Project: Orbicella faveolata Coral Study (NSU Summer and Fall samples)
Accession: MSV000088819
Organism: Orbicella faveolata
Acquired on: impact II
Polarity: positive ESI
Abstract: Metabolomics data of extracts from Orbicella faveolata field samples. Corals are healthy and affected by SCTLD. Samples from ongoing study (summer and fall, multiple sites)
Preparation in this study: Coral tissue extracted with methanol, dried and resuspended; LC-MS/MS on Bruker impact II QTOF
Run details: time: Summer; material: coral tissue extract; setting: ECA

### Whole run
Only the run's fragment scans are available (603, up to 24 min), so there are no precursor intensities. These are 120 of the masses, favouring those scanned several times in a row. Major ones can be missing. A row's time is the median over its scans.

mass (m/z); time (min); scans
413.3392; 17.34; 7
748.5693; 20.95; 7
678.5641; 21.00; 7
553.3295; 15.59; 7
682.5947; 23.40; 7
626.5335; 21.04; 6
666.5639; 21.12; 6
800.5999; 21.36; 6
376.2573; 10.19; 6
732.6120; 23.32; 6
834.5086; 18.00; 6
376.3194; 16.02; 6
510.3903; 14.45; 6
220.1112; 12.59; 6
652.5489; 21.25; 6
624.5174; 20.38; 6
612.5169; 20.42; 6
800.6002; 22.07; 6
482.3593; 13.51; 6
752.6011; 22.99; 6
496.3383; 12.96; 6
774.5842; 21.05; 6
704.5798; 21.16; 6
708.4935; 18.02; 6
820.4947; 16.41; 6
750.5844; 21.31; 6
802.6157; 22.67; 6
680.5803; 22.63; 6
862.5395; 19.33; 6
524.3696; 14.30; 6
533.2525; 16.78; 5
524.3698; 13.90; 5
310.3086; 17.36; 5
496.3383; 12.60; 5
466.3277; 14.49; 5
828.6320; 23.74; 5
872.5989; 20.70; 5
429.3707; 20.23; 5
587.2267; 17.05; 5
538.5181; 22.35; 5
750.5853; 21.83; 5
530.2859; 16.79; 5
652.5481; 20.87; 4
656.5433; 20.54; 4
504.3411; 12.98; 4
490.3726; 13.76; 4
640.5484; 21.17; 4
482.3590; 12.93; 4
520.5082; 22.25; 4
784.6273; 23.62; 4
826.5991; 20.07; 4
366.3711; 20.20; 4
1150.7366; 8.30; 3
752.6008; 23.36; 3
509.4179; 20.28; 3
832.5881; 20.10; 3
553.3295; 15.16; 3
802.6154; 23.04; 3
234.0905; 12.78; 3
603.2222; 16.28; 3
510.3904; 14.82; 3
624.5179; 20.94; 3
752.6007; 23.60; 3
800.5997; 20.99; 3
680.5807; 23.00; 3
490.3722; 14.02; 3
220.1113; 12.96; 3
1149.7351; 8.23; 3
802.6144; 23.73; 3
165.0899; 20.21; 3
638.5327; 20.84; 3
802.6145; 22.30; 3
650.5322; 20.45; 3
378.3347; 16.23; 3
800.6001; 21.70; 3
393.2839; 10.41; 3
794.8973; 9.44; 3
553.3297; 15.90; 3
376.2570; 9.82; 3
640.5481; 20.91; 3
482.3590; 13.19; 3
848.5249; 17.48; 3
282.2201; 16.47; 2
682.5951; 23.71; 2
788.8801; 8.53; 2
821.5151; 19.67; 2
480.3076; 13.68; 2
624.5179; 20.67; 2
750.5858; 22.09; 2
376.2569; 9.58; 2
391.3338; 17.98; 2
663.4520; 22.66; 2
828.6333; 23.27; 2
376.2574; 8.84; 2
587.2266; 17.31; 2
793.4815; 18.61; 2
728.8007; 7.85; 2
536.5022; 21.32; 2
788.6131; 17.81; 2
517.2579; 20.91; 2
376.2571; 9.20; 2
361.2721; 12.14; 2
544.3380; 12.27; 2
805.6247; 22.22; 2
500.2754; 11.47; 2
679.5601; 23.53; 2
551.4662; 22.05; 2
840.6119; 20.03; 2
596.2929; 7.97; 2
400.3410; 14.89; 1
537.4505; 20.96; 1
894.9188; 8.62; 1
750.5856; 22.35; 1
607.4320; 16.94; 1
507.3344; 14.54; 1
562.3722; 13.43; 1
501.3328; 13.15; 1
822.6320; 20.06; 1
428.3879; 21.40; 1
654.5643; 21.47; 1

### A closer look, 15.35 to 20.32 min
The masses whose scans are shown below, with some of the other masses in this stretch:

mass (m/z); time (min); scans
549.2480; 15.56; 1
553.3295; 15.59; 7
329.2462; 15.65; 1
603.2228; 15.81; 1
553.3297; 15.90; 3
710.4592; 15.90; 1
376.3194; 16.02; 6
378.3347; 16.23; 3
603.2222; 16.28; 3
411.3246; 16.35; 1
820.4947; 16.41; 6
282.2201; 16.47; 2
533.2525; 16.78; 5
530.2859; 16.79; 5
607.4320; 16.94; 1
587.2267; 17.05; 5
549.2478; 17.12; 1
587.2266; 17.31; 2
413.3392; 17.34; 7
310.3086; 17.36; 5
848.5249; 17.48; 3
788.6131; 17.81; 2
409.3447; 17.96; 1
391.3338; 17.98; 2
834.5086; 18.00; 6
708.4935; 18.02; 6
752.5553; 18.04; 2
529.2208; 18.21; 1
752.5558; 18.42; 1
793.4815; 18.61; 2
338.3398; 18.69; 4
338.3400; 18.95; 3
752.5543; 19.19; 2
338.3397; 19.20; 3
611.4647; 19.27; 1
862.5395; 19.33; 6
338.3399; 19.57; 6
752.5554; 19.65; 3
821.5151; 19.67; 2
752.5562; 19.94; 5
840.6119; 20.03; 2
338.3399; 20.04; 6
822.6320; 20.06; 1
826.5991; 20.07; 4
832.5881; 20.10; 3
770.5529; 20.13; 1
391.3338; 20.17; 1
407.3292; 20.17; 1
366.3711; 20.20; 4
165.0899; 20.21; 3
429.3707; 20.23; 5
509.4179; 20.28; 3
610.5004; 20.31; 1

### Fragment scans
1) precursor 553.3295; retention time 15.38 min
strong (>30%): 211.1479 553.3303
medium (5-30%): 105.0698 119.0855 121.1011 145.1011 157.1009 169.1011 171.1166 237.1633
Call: Level 4: C28H39F2N10+.
Assigned peaks: 105.0698 = C8H9+; 119.0855 = C9H11+; 121.1011 = C9H13+; 145.1011 = C11H13+; 553.3303 = C28H39F2N10+ (precursor)

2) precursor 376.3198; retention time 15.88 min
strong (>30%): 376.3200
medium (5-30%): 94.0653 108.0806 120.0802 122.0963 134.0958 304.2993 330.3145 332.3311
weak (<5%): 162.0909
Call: Ion formula C24H42NO2+; adduct and structure open.
Assigned peaks: 94.0653 = C6H8N+; 108.0806 = C7H10N+; 120.0802 = C8H10N+; 122.0963 = C8H12N+; 134.0958 = C9H12N+; 162.0909 = C10H12NO+; 304.2993 = C21H38N+; 332.3311 = C23H42N+; 376.3200 = C24H42NO2+ (precursor)

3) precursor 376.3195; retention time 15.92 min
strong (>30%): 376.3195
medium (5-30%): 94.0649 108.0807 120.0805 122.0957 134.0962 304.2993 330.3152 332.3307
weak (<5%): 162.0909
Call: Ion formula C24H42NO2+; adduct and structure open.
Assigned peaks: 94.0649 = C6H8N+; 108.0807 = C7H10N+; 120.0805 = C8H10N+; 122.0957 = C8H12N+; 134.0962 = C9H12N+; 162.0909 = C10H12NO+; 304.2993 = C21H38N+; 330.3152 = C23H40N+; 332.3307 = C23H42N+; 376.3195 = C24H42NO2+ (precursor)

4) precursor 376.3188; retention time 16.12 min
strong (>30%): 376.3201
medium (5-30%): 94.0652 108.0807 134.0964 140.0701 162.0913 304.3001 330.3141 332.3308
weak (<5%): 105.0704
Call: Ion formula C24H42NO2+; adduct and structure open.
Assigned peaks: 94.0652 = C6H8N+; 105.0704 = C8H9+; 108.0807 = C7H10N+; 134.0964 = C9H12N+; 140.0701 = C7H10NO2+; 162.0913 = C10H12NO+; 304.3001 = C21H38N+; 332.3308 = C23H42N+; 376.3201 = C24H42NO2+ (precursor)

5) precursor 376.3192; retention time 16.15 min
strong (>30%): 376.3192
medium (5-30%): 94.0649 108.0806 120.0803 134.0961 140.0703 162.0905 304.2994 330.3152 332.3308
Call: Ion formula C24H42NO2+; adduct and structure open.
Assigned peaks: 94.0649 = C6H8N+; 108.0806 = C7H10N+; 120.0803 = C8H10N+; 134.0961 = C9H12N+; 140.0703 = C7H10NO2+; 162.0905 = C10H12NO+; 304.2994 = C21H38N+; 330.3152 = C23H40N+; 332.3308 = C23H42N+; 376.3192 = C24H42NO2+ (precursor)

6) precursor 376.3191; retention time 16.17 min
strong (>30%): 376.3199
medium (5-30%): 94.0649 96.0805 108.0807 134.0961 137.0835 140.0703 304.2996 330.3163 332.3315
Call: Ion formula C24H42NO2+; adduct and structure open.
Assigned peaks: 94.0649 = C6H8N+; 96.0805 = C6H10N+; 108.0807 = C7H10N+; 134.0961 = C9H12N+; 137.0835 = C8H11NO+•; 140.0703 = C7H10NO2+; 304.2996 = C21H38N+; 330.3163 = C23H40N+; 332.3315 = C23H42N+; 376.3199 = C24H42NO2+ (precursor)

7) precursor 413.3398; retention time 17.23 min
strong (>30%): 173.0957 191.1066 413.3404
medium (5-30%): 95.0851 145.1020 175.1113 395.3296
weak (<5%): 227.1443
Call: Ion C28H45O2+, likely [M+H]+ of C28H44O2; structure open.
Structure candidates for C28H44O2 [M+H]+, most likely first: 20% CC(C)C(C)CCC(C)C1CCC2C3=C(CCC21C)C1(C)CCC(O)CC1=CC3=O (in silico); 80% none of these
Assigned peaks: 95.0851 = C7H11+; 145.1020 = C11H13+; 173.0957 = C12H13O+; 175.1113 = C12H15O+; 191.1066 = C12H15O2+; 413.3404 = C28H45O2+ (precursor)

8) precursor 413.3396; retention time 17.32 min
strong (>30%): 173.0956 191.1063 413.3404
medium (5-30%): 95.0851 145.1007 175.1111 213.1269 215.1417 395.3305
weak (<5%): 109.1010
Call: Ion C28H45O2+, likely [M+H]+ of C28H44O2; structure open.
Structure candidates for C28H44O2 [M+H]+, most likely first: 20% CC(C)C(C)CCC(C)C1CCC2C3=C(CCC21C)C1(C)CCC(O)CC1=CC3=O (in silico); 80% none of these
Assigned peaks: 95.0851 = C7H11+; 145.1007 = C11H13+; 173.0956 = C12H13O+; 175.1111 = C12H15O+; 191.1063 = C12H15O2+; 213.1269 = C15H17O+; 395.3305 = C28H43O+; 413.3404 = C28H45O2+ (precursor)

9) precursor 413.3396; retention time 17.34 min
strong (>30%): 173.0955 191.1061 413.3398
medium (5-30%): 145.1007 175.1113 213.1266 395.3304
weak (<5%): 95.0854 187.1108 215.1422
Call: Ion C28H45O2+, likely [M+H]+ of C28H44O2; structure open. Likely class: Steroids and steroid derivatives.
Structure candidates for C28H44O2 [M+H]+, most likely first: 20% CC(C)C(C)CCC(C)C1CCC2C3=C(CCC21C)C1(C)CCC(O)CC1=CC3=O (in silico); 80% none of these
Assigned peaks: 95.0854 = C7H11+; 145.1007 = C11H13+; 173.0955 = C12H13O+; 175.1113 = C12H15O+; 191.1061 = C12H15O2+; 213.1266 = C15H17O+; 395.3304 = C28H43O+; 413.3398 = C28H45O2+ (precursor)

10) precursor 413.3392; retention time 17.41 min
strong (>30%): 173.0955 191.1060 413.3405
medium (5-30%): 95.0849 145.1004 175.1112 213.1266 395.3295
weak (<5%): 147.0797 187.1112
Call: Ion C28H45O2+, likely [M+H]+ of C28H44O2; structure open. Likely class: Steroids and steroid derivatives.
Structure candidates for C28H44O2 [M+H]+, most likely first: 20% CC(C)C(C)CCC(C)C1CCC2C3=C(CCC21C)C1(C)CCC(O)CC1=CC3=O (in silico); 80% none of these
Assigned peaks: 95.0849 = C7H11+; 145.1004 = C11H13+; 147.0797 = C10H11O+; 173.0955 = C12H13O+; 175.1112 = C12H15O+; 187.1112 = C13H15O+; 191.1060 = C12H15O2+; 213.1266 = C15H17O+; 413.3405 = C28H45O2+ (precursor)

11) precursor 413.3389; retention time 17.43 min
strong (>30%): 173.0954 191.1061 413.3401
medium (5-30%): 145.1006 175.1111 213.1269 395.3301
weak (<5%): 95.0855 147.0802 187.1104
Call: Ion C28H45O2+, likely [M+H]+ of C28H44O2; structure open. Likely class: Steroids and steroid derivatives.
Structure candidates for C28H44O2 [M+H]+, most likely first: 20% CC(C)C(C)CCC(C)C1CCC2C3=C(CCC21C)C1(C)CCC(O)CC1=CC3=O (in silico); 80% none of these
Assigned peaks: 95.0855 = C7H11+; 145.1006 = C11H13+; 173.0954 = C12H13O+; 175.1111 = C12H15O+; 191.1061 = C12H15O2+; 213.1269 = C15H17O+; 395.3301 = C28H43O+; 413.3401 = C28H45O2+ (precursor)

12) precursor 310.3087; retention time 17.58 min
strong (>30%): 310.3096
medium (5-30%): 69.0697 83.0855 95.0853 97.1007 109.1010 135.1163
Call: Ion formula C20H40NO+; adduct and structure open.
Assigned peaks: 69.0697 = C5H9+; 83.0855 = C6H11+; 95.0853 = C7H11+; 97.1007 = C7H13+; 109.1010 = C8H13+; 135.1163 = C10H15+; 310.3096 = C20H40NO+ (precursor)

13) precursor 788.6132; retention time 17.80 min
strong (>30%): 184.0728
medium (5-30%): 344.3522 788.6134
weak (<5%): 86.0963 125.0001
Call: Ion C44H87NO8P+, likely [M+H]+ of C44H86NO8P; structure open.
Assigned peaks: 86.0963 = C5H12N+; 184.0728 = C5H15NO4P+; 344.3522 = C21H46NO2+; 788.6134 = C44H87NO8P+ (precursor)

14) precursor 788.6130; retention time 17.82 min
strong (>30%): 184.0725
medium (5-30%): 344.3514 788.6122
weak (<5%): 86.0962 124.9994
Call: Ion C44H87NO8P+, likely [M+H]+ of C44H86NO8P; structure open.
Assigned peaks: 184.0725 = C5H15NO4P+; 344.3514 = C21H46NO2+; 788.6122 = C44H87NO8P+ (precursor)

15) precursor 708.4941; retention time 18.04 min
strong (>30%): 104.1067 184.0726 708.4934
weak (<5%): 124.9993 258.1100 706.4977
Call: ether phosphatidylcholine; PC O-32:6; C40H70NO7P; [M+H]+.
Assigned peaks: 104.1067 = C5H14NO+; 124.9993 = C2H6O4P+; 184.0726 = C5H15NO4P+; 708.4934 = C40H71NO7P+ (precursor)

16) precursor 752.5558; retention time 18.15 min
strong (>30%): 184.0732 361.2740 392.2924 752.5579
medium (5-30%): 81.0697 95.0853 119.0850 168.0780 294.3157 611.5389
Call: Ion formula C43H79NO7P+; adduct and structure open.
Assigned peaks: 81.0697 = C6H9+; 95.0853 = C7H11+; 119.0850 = C9H11+; 168.0780 = C5H15NO3P+; 184.0732 = C5H15NO4P+; 294.3157 = C20H40N+; 361.2740 = C23H37O3+; 392.2924 = C20H43NO4P+; 611.5389 = C41H71O3+; 752.5579 = C43H79NO7P+ (precursor)

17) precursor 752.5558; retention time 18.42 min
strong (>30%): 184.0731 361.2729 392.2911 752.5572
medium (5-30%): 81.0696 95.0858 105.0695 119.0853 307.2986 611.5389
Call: Ion formula C43H79NO7P+; adduct and structure open.
Assigned peaks: 81.0696 = C6H9+; 95.0858 = C7H11+; 105.0695 = C8H9+; 119.0853 = C9H11+; 184.0731 = C5H15NO4P+; 361.2729 = C23H37O3+; 392.2911 = C24H40O4+•; 611.5389 = C41H71O3+; 752.5572 = C43H79NO7P+ (precursor)

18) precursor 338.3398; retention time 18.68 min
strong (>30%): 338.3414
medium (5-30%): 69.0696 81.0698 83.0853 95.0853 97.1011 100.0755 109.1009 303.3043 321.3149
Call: Level 3: C22H43NO | [M+H]+ | FA 22:1 amide or isomer. Double-bond position and branching are not determined.
Assigned peaks: 69.0696 = C5H9+; 81.0698 = C6H9+; 83.0853 = C6H11+; 95.0853 = C7H11+; 97.1011 = C7H13+; 100.0755 = C5H10NO+; 109.1009 = C8H13+; 303.3043 = C22H39+; 321.3149 = C22H41O+; 338.3414 = C22H44NO+ (precursor)

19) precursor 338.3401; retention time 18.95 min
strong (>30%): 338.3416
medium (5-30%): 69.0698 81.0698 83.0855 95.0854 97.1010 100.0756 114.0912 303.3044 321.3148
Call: [M+H]+ of FA 22:1 amide, C22H43NO; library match, given at the level the spectrum supports.
Assigned peaks: 69.0698 = C5H9+; 81.0698 = C6H9+; 83.0855 = C6H11+; 95.0854 = C7H11+; 97.1010 = C7H13+; 100.0756 = C5H10NO+; 114.0912 = C6H12NO+; 303.3044 = C22H39+; 321.3148 = C22H41O+; 338.3416 = C22H44NO+ (precursor)

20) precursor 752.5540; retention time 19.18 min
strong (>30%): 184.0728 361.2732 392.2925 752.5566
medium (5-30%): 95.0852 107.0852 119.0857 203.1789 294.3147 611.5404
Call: Ion formula C43H79NO7P+; adduct and structure open. Likely class: Glycerophospholipids.
Assigned peaks: 95.0852 = C7H11+; 107.0852 = C8H11+; 119.0857 = C9H11+; 184.0728 = C5H15NO4P+; 203.1789 = C15H23+; 294.3147 = C20H40N+; 361.2732 = C23H37O3+; 392.2925 = C20H43NO4P+; 611.5404 = C41H71O3+; 752.5566 = C43H79NO7P+ (precursor)

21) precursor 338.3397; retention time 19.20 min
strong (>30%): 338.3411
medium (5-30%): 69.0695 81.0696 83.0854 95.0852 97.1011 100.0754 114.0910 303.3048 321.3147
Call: Level 3: C22H43NO | [M+H]+ | FA 22:1 amide or isomer.
Assigned peaks: 69.0695 = C5H9+; 81.0696 = C6H9+; 83.0854 = C6H11+; 95.0852 = C7H11+; 97.1011 = C7H13+; 100.0754 = C5H10NO+; 114.0910 = C6H12NO+; 303.3048 = C22H39+; 321.3147 = C22H41O+; 338.3411 = C22H44NO+ (precursor)

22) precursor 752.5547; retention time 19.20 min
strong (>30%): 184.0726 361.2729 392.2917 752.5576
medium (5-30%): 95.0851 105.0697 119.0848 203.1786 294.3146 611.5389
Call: Ion formula C43H79NO7P+; adduct and structure open.
Assigned peaks: 95.0851 = C7H11+; 105.0697 = C8H9+; 119.0848 = C9H11+; 184.0726 = C5H15NO4P+; 361.2729 = C23H37O3+; 392.2917 = C20H43NO4P+; 611.5389 = C41H71O3+; 752.5576 = C43H79NO7P+ (precursor)

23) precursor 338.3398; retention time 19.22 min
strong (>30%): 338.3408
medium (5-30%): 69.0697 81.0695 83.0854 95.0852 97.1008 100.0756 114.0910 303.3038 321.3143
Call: Tentative: FA 22:1 amide (C22H43NO, [M+H]+). The chain is known only by its carbons and double bonds.
Assigned peaks: 69.0697 = C5H9+; 81.0695 = C6H9+; 83.0854 = C6H11+; 95.0852 = C7H11+; 97.1008 = C7H13+; 100.0756 = C5H10NO+; 114.0910 = C6H12NO+; 303.3038 = C22H39+; 321.3143 = C22H41O+; 338.3408 = C22H44NO+ (precursor)

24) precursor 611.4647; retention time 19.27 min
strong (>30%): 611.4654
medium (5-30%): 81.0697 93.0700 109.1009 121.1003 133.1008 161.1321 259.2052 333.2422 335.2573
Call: Ion C39H63O5+, likely [M+H]+ of C39H62O5; structure open.
Assigned peaks: 81.0697 = C6H9+; 93.0700 = C7H9+; 109.1009 = C8H13+; 133.1008 = C10H13+; 161.1321 = C12H17+; 259.2052 = C18H27O+; 333.2422 = C21H33O3+; 335.2573 = C21H35O3+; 611.4654 = C39H63O5+ (precursor)

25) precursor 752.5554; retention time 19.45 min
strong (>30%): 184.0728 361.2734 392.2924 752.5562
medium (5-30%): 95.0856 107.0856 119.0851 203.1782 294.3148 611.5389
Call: Ion formula C43H79NO7P+; adduct and structure open.
Assigned peaks: 95.0856 = C7H11+; 107.0856 = C8H11+; 119.0851 = C9H11+; 184.0728 = C5H15NO4P+; 294.3148 = C20H40N+; 361.2734 = C23H37O3+; 392.2924 = C20H43NO4P+; 611.5389 = C41H71O3+; 752.5562 = C43H79NO7P+ (precursor)

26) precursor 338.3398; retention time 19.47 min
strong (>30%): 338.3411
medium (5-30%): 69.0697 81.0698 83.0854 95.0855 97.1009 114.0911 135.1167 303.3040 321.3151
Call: C22H43NO, [M+H]+: FA 22:1 amide or an isomer (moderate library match). Double-bond position and branching are not determined.
Assigned peaks: 69.0697 = C5H9+; 81.0698 = C6H9+; 83.0854 = C6H11+; 95.0855 = C7H11+; 97.1009 = C7H13+; 114.0911 = C6H12NO+; 135.1167 = C10H15+; 303.3040 = C22H39+; 321.3151 = C22H41O+; 338.3411 = C22H44NO+ (precursor)

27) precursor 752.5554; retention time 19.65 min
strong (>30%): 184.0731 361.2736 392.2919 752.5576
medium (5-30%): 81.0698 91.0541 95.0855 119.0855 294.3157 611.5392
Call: Ion formula C43H79NO7P+; adduct and structure open.
Assigned peaks: 81.0698 = C6H9+; 91.0541 = C7H7+; 95.0855 = C7H11+; 119.0855 = C9H11+; 184.0731 = C5H15NO4P+; 294.3157 = C20H40N+; 361.2736 = C23H37O3+; 392.2919 = C20H43NO4P+; 611.5392 = C41H71O3+; 752.5576 = C43H79NO7P+ (precursor)

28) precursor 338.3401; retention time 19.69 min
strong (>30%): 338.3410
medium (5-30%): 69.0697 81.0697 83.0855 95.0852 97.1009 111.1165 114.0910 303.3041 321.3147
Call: Level 3: C22H43NO | [M+H]+ | FA 22:1 amide or isomer. The chain is known only by its carbons and double bonds.
Assigned peaks: 69.0697 = C5H9+; 81.0697 = C6H9+; 83.0855 = C6H11+; 95.0852 = C7H11+; 97.1009 = C7H13+; 111.1165 = C8H15+; 114.0910 = C6H12NO+; 303.3041 = C22H39+; 321.3147 = C22H41O+; 338.3410 = C22H44NO+ (precursor)

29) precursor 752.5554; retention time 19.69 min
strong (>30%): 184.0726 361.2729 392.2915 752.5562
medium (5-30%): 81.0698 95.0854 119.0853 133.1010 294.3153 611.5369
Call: Ion formula C43H79NO7P+; adduct and structure open.
Assigned peaks: 81.0698 = C6H9+; 95.0854 = C7H11+; 119.0853 = C9H11+; 133.1010 = C10H13+; 184.0726 = C5H15NO4P+; 294.3153 = C20H40N+; 361.2729 = C23H37O3+; 392.2915 = C20H43NO4P+; 752.5562 = C43H79NO7P+ (precursor)

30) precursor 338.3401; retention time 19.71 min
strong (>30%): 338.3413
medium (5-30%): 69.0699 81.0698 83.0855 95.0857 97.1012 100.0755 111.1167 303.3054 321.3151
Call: C22H43NO, [M+H]+: FA 22:1 amide or an isomer (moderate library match).
Assigned peaks: 69.0699 = C5H9+; 81.0698 = C6H9+; 83.0855 = C6H11+; 95.0857 = C7H11+; 97.1012 = C7H13+; 100.0755 = C5H10NO+; 111.1167 = C8H15+; 303.3054 = C22H39+; 321.3151 = C22H41O+; 338.3413 = C22H44NO+ (precursor)

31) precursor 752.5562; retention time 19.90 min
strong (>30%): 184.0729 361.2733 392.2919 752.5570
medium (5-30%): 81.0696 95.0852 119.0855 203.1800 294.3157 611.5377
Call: Ion formula C43H79NO7P+; adduct and structure open.
Assigned peaks: 81.0696 = C6H9+; 95.0852 = C7H11+; 119.0855 = C9H11+; 184.0729 = C5H15NO4P+; 203.1800 = C15H23+; 294.3157 = C20H40N+; 361.2733 = C23H37O3+; 392.2919 = C20H43NO4P+; 752.5570 = C43H79NO7P+ (precursor)

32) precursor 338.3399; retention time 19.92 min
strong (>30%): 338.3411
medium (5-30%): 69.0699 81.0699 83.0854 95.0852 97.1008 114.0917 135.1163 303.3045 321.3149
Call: [M+H]+ of C22H43NO. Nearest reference: FA 22:1 amide; the fit is partial.
Assigned peaks: 69.0699 = C5H9+; 81.0699 = C6H9+; 83.0854 = C6H11+; 95.0852 = C7H11+; 97.1008 = C7H13+; 114.0917 = C6H12NO+; 135.1163 = C10H15+; 303.3045 = C22H39+; 321.3149 = C22H41O+; 338.3411 = C22H44NO+ (precursor)

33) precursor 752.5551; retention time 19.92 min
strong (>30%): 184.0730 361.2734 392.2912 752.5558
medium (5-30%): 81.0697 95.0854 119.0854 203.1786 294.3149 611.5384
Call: Ion formula C43H79NO7P+; adduct and structure open.
Assigned peaks: 81.0697 = C6H9+; 95.0854 = C7H11+; 119.0854 = C9H11+; 184.0730 = C5H15NO4P+; 294.3149 = C20H40N+; 361.2734 = C23H37O3+; 392.2912 = C24H40O4+•; 611.5384 = C41H71O3+; 752.5558 = C43H79NO7P+ (precursor)

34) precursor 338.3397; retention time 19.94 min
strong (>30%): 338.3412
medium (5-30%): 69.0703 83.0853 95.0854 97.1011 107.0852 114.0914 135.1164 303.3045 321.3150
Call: [M+H]+ of C22H43NO. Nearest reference: FA 22:1 amide; the fit is partial.
Assigned peaks: 69.0703 = C5H9+; 83.0853 = C6H11+; 95.0854 = C7H11+; 97.1011 = C7H13+; 107.0852 = C8H11+; 114.0914 = C6H12NO+; 135.1164 = C10H15+; 303.3045 = C22H39+; 321.3150 = C22H41O+; 338.3412 = C22H44NO+ (precursor)

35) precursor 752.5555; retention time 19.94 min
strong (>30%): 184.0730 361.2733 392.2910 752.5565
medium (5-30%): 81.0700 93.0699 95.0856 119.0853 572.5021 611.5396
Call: Ion formula C43H79NO7P+; adduct and structure open.
Assigned peaks: 81.0700 = C6H9+; 93.0699 = C7H9+; 95.0856 = C7H11+; 119.0853 = C9H11+; 184.0730 = C5H15NO4P+; 361.2733 = C23H37O3+; 392.2910 = C24H40O4+•; 611.5396 = C41H71O3+; 752.5565 = C43H79NO7P+ (precursor)

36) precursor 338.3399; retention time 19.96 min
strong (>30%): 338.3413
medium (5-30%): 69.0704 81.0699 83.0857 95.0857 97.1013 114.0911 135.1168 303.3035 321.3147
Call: Level 3: C22H43NO | [M+H]+ | FA 22:1 amide or isomer. The chain is known only by its carbons and double bonds.
Assigned peaks: 69.0704 = C5H9+; 81.0699 = C6H9+; 83.0857 = C6H11+; 95.0857 = C7H11+; 97.1013 = C7H13+; 114.0911 = C6H12NO+; 135.1168 = C10H15+; 321.3147 = C22H41O+; 338.3413 = C22H44NO+ (precursor)

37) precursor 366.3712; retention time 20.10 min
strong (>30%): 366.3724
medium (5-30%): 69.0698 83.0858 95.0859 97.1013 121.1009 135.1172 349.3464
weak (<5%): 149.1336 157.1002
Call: Ion formula C24H48NO+; adduct and structure open.
Assigned peaks: 69.0698 = C5H9+; 83.0858 = C6H11+; 95.0859 = C7H11+; 97.1013 = C7H13+; 121.1009 = C9H13+; 135.1172 = C10H15+; 149.1336 = C11H17+; 349.3464 = C24H45O+; 366.3724 = C24H48NO+ (precursor)

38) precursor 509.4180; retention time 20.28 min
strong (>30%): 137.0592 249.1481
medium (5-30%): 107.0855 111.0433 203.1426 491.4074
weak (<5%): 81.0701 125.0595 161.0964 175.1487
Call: Tentative composition C31H57O5+.
Assigned peaks: 107.0855 = C8H11+; 111.0433 = C6H7O2+; 137.0592 = C8H9O2+; 175.1487 = C13H19+; 203.1426 = C14H19O+; 249.1481 = C15H21O3+

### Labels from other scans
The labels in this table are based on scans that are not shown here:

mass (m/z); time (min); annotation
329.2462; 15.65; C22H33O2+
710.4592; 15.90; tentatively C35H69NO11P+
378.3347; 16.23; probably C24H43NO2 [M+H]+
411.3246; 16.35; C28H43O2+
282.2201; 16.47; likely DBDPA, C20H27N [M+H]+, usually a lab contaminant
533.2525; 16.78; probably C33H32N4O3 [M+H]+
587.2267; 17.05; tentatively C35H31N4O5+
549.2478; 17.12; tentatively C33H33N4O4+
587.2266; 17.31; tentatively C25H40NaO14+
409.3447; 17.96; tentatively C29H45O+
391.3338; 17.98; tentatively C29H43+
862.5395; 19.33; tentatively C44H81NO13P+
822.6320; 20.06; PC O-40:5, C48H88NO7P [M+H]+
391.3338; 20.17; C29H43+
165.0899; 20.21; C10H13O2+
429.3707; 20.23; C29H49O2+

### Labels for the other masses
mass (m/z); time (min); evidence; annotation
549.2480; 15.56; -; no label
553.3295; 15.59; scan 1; C28H39F2N10+
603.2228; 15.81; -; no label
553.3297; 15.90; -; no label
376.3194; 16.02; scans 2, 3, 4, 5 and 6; C24H42NO2+
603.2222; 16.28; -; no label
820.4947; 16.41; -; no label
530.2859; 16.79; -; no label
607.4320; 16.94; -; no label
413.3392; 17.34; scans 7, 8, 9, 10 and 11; probably C28H44O2 [M+H]+
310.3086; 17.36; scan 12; C20H40NO+
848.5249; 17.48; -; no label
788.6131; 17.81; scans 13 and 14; probably C44H86NO8P [M+H]+
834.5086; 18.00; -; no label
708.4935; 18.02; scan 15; PC O-32:6, C40H70NO7P [M+H]+
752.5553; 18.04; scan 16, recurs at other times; C43H79NO7P+ (perhaps background, or a peak's tail)
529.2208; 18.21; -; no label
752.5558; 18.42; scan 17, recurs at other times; C43H79NO7P+ (perhaps background, or a peak's tail)
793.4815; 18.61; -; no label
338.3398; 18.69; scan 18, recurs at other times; tentatively FA 22:1 amide or an isomer, C22H43NO [M+H]+, usually a lab contaminant (perhaps background, or a peak's tail)
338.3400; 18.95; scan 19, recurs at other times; putatively FA 22:1 amide, C22H43NO [M+H]+, usually a lab contaminant (perhaps background, or a peak's tail)
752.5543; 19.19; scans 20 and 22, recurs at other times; C43H79NO7P+ (perhaps background, or a peak's tail)
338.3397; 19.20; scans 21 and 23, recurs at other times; tentatively FA 22:1 amide or an isomer, C22H43NO [M+H]+, usually a lab contaminant (perhaps background, or a peak's tail)
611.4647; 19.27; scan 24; probably C39H62O5 [M+H]+
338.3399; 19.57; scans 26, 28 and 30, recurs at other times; tentatively FA 22:1 amide or an isomer, C22H43NO [M+H]+, usually a lab contaminant (perhaps background, or a peak's tail)
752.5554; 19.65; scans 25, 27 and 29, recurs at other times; C43H79NO7P+ (perhaps background, or a peak's tail)
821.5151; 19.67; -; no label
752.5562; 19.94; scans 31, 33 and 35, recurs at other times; C43H79NO7P+ (perhaps background, or a peak's tail)
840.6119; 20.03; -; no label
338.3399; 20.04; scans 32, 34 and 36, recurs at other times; tentatively FA 22:1 amide or an isomer, C22H43NO [M+H]+, usually a lab contaminant (perhaps background, or a peak's tail)
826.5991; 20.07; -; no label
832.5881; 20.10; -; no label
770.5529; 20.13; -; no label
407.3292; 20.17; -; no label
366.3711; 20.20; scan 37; C24H48NO+
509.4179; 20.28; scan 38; tentatively C31H57O5+
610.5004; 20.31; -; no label